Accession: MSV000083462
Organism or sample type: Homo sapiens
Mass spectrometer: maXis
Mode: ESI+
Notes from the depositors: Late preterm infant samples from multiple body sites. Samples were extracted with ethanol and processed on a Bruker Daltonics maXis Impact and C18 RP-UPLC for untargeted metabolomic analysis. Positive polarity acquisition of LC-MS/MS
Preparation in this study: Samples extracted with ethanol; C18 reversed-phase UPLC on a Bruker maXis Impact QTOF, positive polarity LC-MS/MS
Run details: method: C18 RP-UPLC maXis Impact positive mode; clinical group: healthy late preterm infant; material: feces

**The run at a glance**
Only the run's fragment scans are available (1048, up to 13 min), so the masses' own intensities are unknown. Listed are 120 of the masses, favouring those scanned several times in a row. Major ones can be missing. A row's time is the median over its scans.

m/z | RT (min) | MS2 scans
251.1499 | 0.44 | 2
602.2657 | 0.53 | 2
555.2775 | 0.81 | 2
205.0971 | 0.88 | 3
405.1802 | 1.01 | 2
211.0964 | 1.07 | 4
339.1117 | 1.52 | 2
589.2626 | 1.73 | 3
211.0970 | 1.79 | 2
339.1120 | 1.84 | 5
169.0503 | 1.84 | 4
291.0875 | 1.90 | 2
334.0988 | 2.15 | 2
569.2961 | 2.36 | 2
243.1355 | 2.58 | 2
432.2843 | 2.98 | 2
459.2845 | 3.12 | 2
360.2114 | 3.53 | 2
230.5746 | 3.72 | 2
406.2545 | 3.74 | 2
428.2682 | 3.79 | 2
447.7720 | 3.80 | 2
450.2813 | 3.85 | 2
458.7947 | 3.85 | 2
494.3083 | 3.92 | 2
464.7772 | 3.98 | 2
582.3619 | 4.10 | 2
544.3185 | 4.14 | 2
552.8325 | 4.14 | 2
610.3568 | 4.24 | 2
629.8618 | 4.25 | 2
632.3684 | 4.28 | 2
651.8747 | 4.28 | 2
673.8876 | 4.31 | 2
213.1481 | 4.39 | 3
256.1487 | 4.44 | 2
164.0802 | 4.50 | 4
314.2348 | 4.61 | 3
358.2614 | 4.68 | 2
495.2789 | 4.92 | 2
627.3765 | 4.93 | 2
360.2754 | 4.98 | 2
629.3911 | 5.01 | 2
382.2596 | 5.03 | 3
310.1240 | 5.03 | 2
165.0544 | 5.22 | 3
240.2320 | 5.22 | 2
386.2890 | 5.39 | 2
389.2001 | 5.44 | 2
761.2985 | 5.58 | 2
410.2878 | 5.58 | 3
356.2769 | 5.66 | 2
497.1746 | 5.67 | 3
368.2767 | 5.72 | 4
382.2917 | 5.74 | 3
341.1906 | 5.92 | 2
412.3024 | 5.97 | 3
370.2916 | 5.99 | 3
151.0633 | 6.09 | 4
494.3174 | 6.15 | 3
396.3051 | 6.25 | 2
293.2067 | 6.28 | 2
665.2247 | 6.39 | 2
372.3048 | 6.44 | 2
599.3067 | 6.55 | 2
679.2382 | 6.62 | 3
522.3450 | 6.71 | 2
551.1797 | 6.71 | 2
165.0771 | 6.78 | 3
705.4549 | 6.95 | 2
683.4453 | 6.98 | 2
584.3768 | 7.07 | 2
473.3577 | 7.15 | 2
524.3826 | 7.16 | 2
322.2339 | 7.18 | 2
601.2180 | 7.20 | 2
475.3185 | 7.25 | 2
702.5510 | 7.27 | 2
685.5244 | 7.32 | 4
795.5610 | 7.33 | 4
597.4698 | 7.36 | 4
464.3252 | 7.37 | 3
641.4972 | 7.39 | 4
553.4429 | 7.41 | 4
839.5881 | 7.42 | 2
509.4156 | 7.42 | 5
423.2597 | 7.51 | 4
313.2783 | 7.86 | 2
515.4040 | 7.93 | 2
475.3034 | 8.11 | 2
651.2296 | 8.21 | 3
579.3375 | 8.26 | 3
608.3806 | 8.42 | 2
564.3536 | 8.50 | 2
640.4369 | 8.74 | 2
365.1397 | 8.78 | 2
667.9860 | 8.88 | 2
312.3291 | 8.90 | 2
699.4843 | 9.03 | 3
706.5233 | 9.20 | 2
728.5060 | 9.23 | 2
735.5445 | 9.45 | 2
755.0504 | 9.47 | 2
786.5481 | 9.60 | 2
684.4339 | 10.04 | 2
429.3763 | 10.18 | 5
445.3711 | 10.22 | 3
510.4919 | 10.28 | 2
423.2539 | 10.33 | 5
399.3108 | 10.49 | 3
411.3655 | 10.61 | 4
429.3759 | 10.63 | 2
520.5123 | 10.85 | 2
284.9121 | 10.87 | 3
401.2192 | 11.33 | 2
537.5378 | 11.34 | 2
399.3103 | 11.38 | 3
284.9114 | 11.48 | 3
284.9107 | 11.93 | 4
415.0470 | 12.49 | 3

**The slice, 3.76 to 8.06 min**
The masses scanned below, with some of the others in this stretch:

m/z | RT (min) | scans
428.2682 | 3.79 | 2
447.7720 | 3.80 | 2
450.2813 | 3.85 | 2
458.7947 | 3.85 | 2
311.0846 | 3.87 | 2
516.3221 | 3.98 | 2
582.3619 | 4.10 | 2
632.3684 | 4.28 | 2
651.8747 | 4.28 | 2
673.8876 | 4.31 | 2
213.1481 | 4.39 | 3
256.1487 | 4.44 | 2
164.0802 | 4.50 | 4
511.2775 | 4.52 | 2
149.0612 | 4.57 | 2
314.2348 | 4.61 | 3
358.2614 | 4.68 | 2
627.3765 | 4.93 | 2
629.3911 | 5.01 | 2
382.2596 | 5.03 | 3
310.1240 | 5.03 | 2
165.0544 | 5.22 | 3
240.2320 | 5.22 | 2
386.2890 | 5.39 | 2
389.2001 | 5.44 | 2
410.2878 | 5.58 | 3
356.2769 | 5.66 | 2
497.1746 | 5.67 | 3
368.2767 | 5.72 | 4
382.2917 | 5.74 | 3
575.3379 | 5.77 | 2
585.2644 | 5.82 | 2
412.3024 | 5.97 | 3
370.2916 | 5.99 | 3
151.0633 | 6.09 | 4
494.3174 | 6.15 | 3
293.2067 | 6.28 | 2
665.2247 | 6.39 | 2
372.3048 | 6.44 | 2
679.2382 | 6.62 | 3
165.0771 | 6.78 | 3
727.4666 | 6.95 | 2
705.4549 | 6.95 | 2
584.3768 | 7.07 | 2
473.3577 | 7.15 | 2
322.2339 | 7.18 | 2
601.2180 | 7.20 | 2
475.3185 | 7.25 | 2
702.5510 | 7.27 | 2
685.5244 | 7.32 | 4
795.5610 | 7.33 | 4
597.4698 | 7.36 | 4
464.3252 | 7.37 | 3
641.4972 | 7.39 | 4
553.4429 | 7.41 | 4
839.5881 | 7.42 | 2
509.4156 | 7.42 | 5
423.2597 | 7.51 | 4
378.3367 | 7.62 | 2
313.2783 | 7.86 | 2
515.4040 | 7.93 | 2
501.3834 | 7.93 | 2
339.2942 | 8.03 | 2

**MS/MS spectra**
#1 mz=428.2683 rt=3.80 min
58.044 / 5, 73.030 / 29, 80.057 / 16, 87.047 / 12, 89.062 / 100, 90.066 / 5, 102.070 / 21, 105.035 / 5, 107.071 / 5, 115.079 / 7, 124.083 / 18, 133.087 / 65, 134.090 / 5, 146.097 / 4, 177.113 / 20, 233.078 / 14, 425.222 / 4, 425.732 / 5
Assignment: Best ion formula, uncertain: C22H38NO7+. This spectrum alone may not be enough to confirm it. Much of the strong signal is not assigned to this ion.

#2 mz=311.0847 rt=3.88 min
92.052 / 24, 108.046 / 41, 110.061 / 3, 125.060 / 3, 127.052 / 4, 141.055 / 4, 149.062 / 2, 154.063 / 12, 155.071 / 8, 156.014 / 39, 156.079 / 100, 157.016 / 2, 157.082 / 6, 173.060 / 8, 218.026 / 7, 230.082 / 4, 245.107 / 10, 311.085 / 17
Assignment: Tentatively Sulfadimethoxine, COc1cc(NS(=O)(=O)c2ccc(N)cc2)nc(OC)n1 (C12H14N4O4S, [M+H]+). This scan alone may not settle the call.
Peak assignments:
  311.085 precursor
  245.107 C12H13N4O2+ (H2O2S lost)
  156.014 C6H6NO2S+ (C6H9N3O2 lost)
  155.071 C8H11O3+ (C4H4N4OS lost)
  127.052 C5H7N2O2+ (C7H8N2O2S lost)
  108.046 C6H6NO+
Ranked candidates for C12H14N4O4S [M+H]+:
  Sulfadimethoxine, COc1cc(NS(=O)(=O)c2ccc(N)cc2)nc(OC)n1, p=63%
  sulphamoprine, COc1cc(OC)nc(NS(=O)(=O)c2ccc(N)cc2)n1, p=7%
  Sulfadoxine, COc1ncnc(NS(=O)(=O)c2ccc(N)cc2)c1OC, p=4%
  other, p=26%

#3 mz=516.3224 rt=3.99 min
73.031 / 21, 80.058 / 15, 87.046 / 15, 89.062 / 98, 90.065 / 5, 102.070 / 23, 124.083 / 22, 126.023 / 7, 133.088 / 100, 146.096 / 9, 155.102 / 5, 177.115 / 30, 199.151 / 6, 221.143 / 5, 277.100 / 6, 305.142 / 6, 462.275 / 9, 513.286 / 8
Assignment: Best ion formula, uncertain: C26H46NO9+. This scan alone may not settle the call.

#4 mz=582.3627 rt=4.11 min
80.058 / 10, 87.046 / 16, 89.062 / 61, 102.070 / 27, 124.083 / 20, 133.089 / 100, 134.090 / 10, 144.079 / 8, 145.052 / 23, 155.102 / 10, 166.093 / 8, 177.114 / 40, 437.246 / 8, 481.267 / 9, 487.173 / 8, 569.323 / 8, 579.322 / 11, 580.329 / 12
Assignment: Best ion formula, uncertain: C38H48NO4+. Another ion of the same compound would help confirm this.
Peak assignments:
  437.246 C31H33O2+ (C7H15NO2 lost)
  145.052 C6H9O4+
  87.046 C4H7O2+

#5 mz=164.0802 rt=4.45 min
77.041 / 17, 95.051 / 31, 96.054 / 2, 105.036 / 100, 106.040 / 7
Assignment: Best ion formula, uncertain: C10H11O2+. What was isolated is the M+1 isotope of that ion.

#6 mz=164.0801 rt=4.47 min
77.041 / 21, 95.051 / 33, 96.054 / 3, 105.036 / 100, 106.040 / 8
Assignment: Best ion formula, uncertain: C10H11O2+. What was isolated is the M+1 isotope of that ion.

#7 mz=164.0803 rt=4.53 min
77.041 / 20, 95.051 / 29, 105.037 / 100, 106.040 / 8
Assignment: Best ion formula, uncertain: C10H11O2+. What was isolated is the M+1 isotope of that ion.

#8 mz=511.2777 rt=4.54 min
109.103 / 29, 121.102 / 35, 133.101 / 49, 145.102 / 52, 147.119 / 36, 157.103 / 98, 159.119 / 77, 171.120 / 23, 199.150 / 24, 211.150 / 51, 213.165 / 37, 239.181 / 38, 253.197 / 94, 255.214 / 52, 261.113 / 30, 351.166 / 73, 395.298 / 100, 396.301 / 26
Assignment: Likely formula C27H42O7S ([M+H]+, ion C27H43O7S+). Class: Steroids and steroid derivatives.
Peak assignments:
  395.298 C24H43O2S+ (C3O5 lost)
  351.166 C19H27O4S+ (C8H16O3 lost)
  261.113 C15H17O4+
  213.165 C16H21+
  199.150 C15H19+
  171.120 C10H19S+
  159.119 C12H15+
  157.103 C12H13+
  147.119 C11H15+
  145.102 C11H13+
  133.101 C10H13+
  121.102 C9H13+
  109.103 C8H13+

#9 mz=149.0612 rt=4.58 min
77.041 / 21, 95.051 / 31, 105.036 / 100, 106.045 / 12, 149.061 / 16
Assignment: Best ion formula, uncertain: C9H9O2+. This scan alone may not settle the call.
Peak assignments:
  149.061 precursor
  105.036 C7H5O+ (C2H4O lost)
  95.051 C6H7O+ (C3H2O lost)
Ranked candidates:
  2-Hydroxyethyl benzoate, O=C(OCCO)c1ccccc1 as [M+H-H2O]+, p=17%
  Vinyl benzoate, C=COC(=O)c1ccccc1 as [M+H]+, p=12%
  other, p=71%

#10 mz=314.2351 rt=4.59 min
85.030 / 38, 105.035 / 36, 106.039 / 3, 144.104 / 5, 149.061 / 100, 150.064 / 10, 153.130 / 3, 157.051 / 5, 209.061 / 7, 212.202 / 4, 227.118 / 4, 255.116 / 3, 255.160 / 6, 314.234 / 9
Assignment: Composition C17H32NO4+; not identified further. This scan alone may not settle the call.
Peak assignments:
  314.234 precursor
  255.160 C14H23O4+ (C3H9N lost)
  212.202 C13H26NO+ (C4H6O3 lost)
  157.051 C7H9O4+ (C10H23N lost)
  149.061 C9H9O2+
  144.104 C7H14NO2+ (C10H18O2 lost)
  105.035 C7H5O+
  85.030 C4H5O2+

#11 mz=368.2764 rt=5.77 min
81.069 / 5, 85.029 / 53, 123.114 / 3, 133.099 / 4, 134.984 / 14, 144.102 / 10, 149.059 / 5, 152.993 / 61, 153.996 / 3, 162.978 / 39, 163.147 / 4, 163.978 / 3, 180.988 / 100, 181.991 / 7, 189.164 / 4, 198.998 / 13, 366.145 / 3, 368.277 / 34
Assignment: Best ion formula, uncertain: C21H38NO4+. Much of the strong signal is not assigned to this ion.

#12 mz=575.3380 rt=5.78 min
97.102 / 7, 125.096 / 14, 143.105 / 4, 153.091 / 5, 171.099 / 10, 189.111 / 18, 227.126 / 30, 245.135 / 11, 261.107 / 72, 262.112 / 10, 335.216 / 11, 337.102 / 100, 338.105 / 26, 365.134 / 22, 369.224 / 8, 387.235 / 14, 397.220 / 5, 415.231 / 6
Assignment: Best ion formula, uncertain: C29H51O11+. Much of the strong signal is not assigned to this ion.

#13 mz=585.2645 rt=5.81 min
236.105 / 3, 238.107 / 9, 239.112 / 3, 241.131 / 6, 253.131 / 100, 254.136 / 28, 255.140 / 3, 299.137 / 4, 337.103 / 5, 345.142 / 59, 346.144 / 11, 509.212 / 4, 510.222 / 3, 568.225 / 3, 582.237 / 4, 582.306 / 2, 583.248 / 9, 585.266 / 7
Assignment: Likely formula C33H36N4O6 ([M+H]+, ion C33H37N4O6+). Class: Tetrapyrroles and derivatives.
Peak assignments:
  509.212 C31H29N2O5+ (C2H8N2O lost)
  253.131 C11H17N4O3+
  241.131 C10H17N4O3+
  238.107 C12H16NO4+
Ranked candidates for C33H36N4O6 [M+H]+:
  C=CC1=C(C)C(=Cc2[nH]c(Cc3[nH]c(C=C4NC(=O)C(C)=C4CCC(=O)O)c(CCC(=O)O)c3C)c(C)c2C=C)NC1=O, p=14%
  C=CC1=C(C)C(=O)NC1=Cc1[nH]c(Cc2[nH]c(C=C3NC(=O)C(C)=C3CCC(=O)O)c(CCC(=O)O)c2C)c(C=C)c1C, p=7%
  C=C=c1c(C)c(O)[nH]c1=Cc1[nH]c(Cc2[nH]c(C=c3[nH]c(O)c(C)c3=CCC(=O)O)c(CCC(=O)O)c2C)c(C)c1C=C, p=4%
  other, p=75%

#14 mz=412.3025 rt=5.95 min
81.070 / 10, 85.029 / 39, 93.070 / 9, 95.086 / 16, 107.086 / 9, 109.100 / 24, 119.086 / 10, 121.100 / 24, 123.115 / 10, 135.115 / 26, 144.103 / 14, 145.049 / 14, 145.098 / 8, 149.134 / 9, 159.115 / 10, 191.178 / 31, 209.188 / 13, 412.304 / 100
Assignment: Tentatively the lipid CAR 16:2;O (C23H41NO5, [M+H]+).
Peak assignments:
  412.304 precursor
  191.178 C14H23+
  149.134 C11H17+
  145.049 C6H9O4+
  144.103 C7H14NO2+
  135.115 C10H15+
  121.100 C9H13+
  119.086 C9H11+
  107.086 C8H11+
  95.086 C7H11+
  93.070 C7H9+
  85.029 C4H5O2+
  81.070 C6H9+

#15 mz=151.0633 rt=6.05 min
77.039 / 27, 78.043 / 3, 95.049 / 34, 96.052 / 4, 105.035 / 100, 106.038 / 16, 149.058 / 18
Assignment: Likely formula C6H6N4O ([M+H]+, ion C6H7N4O+). Much of the strong signal is not assigned to this ion.

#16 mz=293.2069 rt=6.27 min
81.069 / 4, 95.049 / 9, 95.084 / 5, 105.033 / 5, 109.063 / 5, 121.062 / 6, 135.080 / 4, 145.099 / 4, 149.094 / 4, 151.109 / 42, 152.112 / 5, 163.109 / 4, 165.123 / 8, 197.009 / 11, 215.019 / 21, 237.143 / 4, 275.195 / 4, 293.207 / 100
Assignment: Best ion formula, uncertain: C16H30NaO3+. This scan alone may not settle the call.
Peak assignments:
  293.207 precursor
  163.109 C9H16NaO+ (C7H14O2 lost)
  151.109 C8H16NaO+ (C8H14O2 lost)
  149.094 C8H14NaO+ (C8H16O2 lost)
  121.062 C6H10NaO+ (C10H20O2 lost)
  109.063 C5H10NaO+ (C11H20O2 lost)

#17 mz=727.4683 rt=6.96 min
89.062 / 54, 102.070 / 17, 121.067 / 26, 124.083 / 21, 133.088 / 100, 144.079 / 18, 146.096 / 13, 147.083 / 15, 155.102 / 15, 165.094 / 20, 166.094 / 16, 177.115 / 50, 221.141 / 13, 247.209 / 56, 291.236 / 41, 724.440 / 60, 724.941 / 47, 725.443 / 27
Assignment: Best ion formula, uncertain: C37H68NaO12+. Another ion of the same compound would help confirm this.

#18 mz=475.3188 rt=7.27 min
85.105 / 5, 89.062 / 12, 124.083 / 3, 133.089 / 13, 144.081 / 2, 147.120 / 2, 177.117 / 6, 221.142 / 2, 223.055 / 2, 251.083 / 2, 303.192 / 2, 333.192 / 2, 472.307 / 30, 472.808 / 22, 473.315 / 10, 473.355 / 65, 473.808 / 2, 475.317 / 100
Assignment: Best ion formula, uncertain: C27H43N2O5+. This spectrum alone may not be enough to confirm it. Much of the strong signal is not assigned to this ion.

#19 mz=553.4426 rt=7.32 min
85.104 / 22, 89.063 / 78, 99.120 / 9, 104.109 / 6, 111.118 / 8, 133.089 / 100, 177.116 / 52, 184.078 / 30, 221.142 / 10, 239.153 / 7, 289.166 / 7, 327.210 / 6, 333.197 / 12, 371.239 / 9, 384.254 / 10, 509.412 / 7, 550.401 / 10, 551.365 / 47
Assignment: Best ion formula, uncertain: C28H61N2O8+. Another ion of the same compound would help confirm this.
Peak assignments:
  371.239 C15H35N2O8+ (C13H26 lost)
  327.210 C13H31N2O7+
  289.166 C14H25O6+
  184.078 C12H10NO+
  111.118 C8H15+

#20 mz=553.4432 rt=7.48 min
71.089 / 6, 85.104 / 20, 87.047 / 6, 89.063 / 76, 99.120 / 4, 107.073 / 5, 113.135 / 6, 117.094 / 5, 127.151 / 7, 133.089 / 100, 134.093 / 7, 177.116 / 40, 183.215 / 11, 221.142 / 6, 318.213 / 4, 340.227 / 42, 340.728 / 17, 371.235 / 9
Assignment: Best ion formula, uncertain: C28H61N2O8+. Another ion of the same compound would help confirm this. Much of the strong signal is not assigned to this ion.

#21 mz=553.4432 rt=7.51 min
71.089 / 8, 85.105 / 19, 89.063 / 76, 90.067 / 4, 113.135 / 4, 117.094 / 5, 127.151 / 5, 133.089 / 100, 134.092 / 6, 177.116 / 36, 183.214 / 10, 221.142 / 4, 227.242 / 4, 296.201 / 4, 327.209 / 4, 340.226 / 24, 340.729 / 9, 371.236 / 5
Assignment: Best ion formula, uncertain: C28H61N2O8+. Another ion of the same compound would help confirm this.
Peak assignments:
  371.236 C15H35N2O8+ (C13H26 lost)
  296.201 C20H26NO+

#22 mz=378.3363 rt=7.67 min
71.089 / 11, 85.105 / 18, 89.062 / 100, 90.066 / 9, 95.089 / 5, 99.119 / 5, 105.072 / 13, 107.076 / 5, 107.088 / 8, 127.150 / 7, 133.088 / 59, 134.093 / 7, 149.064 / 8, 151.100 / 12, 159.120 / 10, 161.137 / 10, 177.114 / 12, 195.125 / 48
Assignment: Best ion formula, uncertain: C22H45NNaO2+. Another ion of the same compound would help confirm this.

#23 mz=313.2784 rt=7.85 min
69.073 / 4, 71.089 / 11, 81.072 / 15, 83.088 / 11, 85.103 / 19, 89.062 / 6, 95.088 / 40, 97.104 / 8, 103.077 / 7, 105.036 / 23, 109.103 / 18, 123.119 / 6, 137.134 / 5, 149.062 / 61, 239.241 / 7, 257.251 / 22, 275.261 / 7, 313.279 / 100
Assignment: Best ion formula, uncertain: C19H37O3+. This scan alone may not settle the call.

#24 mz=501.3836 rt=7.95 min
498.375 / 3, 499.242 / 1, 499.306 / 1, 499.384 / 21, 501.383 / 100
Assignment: Best ion formula, uncertain: C26H54NaO7+. Another ion of the same compound would help confirm this.

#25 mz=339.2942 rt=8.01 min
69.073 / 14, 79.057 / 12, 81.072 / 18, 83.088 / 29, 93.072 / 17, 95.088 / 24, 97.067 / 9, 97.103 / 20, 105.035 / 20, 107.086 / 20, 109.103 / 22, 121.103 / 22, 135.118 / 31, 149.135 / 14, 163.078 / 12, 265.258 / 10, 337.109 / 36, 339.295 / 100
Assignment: Best ion formula, uncertain: C21H39O3+. This scan alone may not settle the call.
Peak assignments:
  339.295 precursor
  149.135 C11H17+ (C10H22O3 lost)
  135.118 C10H15+
  121.103 C9H13+
  109.103 C8H13+
  107.086 C8H11+
  105.035 C7H5O+
  97.103 C7H13+
  95.088 C7H11+

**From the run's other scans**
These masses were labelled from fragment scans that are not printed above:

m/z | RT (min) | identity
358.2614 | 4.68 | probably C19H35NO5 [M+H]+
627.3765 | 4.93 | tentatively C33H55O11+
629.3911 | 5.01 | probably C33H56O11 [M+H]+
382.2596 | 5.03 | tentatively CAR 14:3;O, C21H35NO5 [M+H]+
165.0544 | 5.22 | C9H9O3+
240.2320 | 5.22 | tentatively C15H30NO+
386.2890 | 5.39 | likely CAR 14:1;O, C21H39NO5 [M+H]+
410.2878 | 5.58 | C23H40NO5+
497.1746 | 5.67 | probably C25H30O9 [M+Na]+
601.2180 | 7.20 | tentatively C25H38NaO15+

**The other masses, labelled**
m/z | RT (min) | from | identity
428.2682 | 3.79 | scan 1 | tentatively C22H38NO7+ (the spectrum may be mixed), in a PEG-type series, so probably a contaminant
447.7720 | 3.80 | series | likely an ethoxylated polymer, in a series with steps of C2H4O
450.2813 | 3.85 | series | likely an ethoxylated polymer, in a series with steps of C2H4O
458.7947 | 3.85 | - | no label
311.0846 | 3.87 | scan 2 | tentatively Sulfadimethoxine, C12H14N4O4S [M+H]+, often an added standard
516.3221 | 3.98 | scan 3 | tentatively C26H46NO9+, in a PEG-type series, so probably a contaminant
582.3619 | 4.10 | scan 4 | tentatively C38H48NO4+, in a PEG-type series, so probably a contaminant
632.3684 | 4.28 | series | likely an ethoxylated polymer, in a series with steps of C2H4O
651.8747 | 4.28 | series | likely an ethoxylated polymer, in a series with steps of C2H4O
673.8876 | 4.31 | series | likely an ethoxylated polymer, in a series with steps of C2H4O
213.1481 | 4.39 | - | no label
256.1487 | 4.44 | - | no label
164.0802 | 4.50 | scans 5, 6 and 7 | perhaps an isotope peak of C10H11O2+
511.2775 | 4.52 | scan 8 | probably C27H42O7S [M+H]+
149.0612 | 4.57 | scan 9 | tentatively C9H9O2+
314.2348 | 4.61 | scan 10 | probably C17H32NO4+
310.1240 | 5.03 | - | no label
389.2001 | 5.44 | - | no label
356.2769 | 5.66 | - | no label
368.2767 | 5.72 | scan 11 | tentatively C21H38NO4+ (the spectrum may be mixed)
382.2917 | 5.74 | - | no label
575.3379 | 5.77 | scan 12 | tentatively C29H51O11+ (the spectrum may be mixed)
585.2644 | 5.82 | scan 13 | probably C33H36N4O6 [M+H]+
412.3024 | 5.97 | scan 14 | tentatively CAR 16:2;O, C23H41NO5 [M+H]+
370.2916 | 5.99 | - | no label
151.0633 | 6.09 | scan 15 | probably C6H6N4O [M+H]+ (the spectrum may be mixed)
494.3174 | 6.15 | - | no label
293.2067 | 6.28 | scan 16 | tentatively C16H30NaO3+
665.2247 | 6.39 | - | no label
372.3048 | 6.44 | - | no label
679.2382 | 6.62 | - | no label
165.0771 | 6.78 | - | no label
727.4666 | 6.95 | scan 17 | tentatively C37H68NaO12+, in a PEG-type series, so probably a contaminant
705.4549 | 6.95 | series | likely an ethoxylated polymer, in a series with steps of C2H4O
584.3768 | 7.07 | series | likely an ethoxylated polymer, in a series with steps of C2H4O
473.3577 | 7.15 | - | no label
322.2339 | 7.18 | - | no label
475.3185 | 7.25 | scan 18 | tentatively C27H43N2O5+ (the spectrum may be mixed)
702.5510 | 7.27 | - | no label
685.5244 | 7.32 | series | likely an ethoxylated polymer, in a series with steps of C2H4O
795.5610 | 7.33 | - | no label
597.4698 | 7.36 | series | likely an ethoxylated polymer, in a series with steps of C2H4O
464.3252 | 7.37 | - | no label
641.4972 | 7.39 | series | likely an ethoxylated polymer, in a series with steps of C2H4O
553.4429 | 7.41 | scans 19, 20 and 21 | tentatively C28H61N2O8+
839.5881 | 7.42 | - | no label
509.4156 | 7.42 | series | likely an ethoxylated polymer, in a series with steps of C2H4O
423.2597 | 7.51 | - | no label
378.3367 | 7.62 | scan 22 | tentatively C22H45NNaO2+
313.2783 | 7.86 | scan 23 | tentatively C19H37O3+
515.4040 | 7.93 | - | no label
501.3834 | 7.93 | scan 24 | tentatively C26H54NaO7+
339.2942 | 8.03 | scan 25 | tentatively C21H39O3+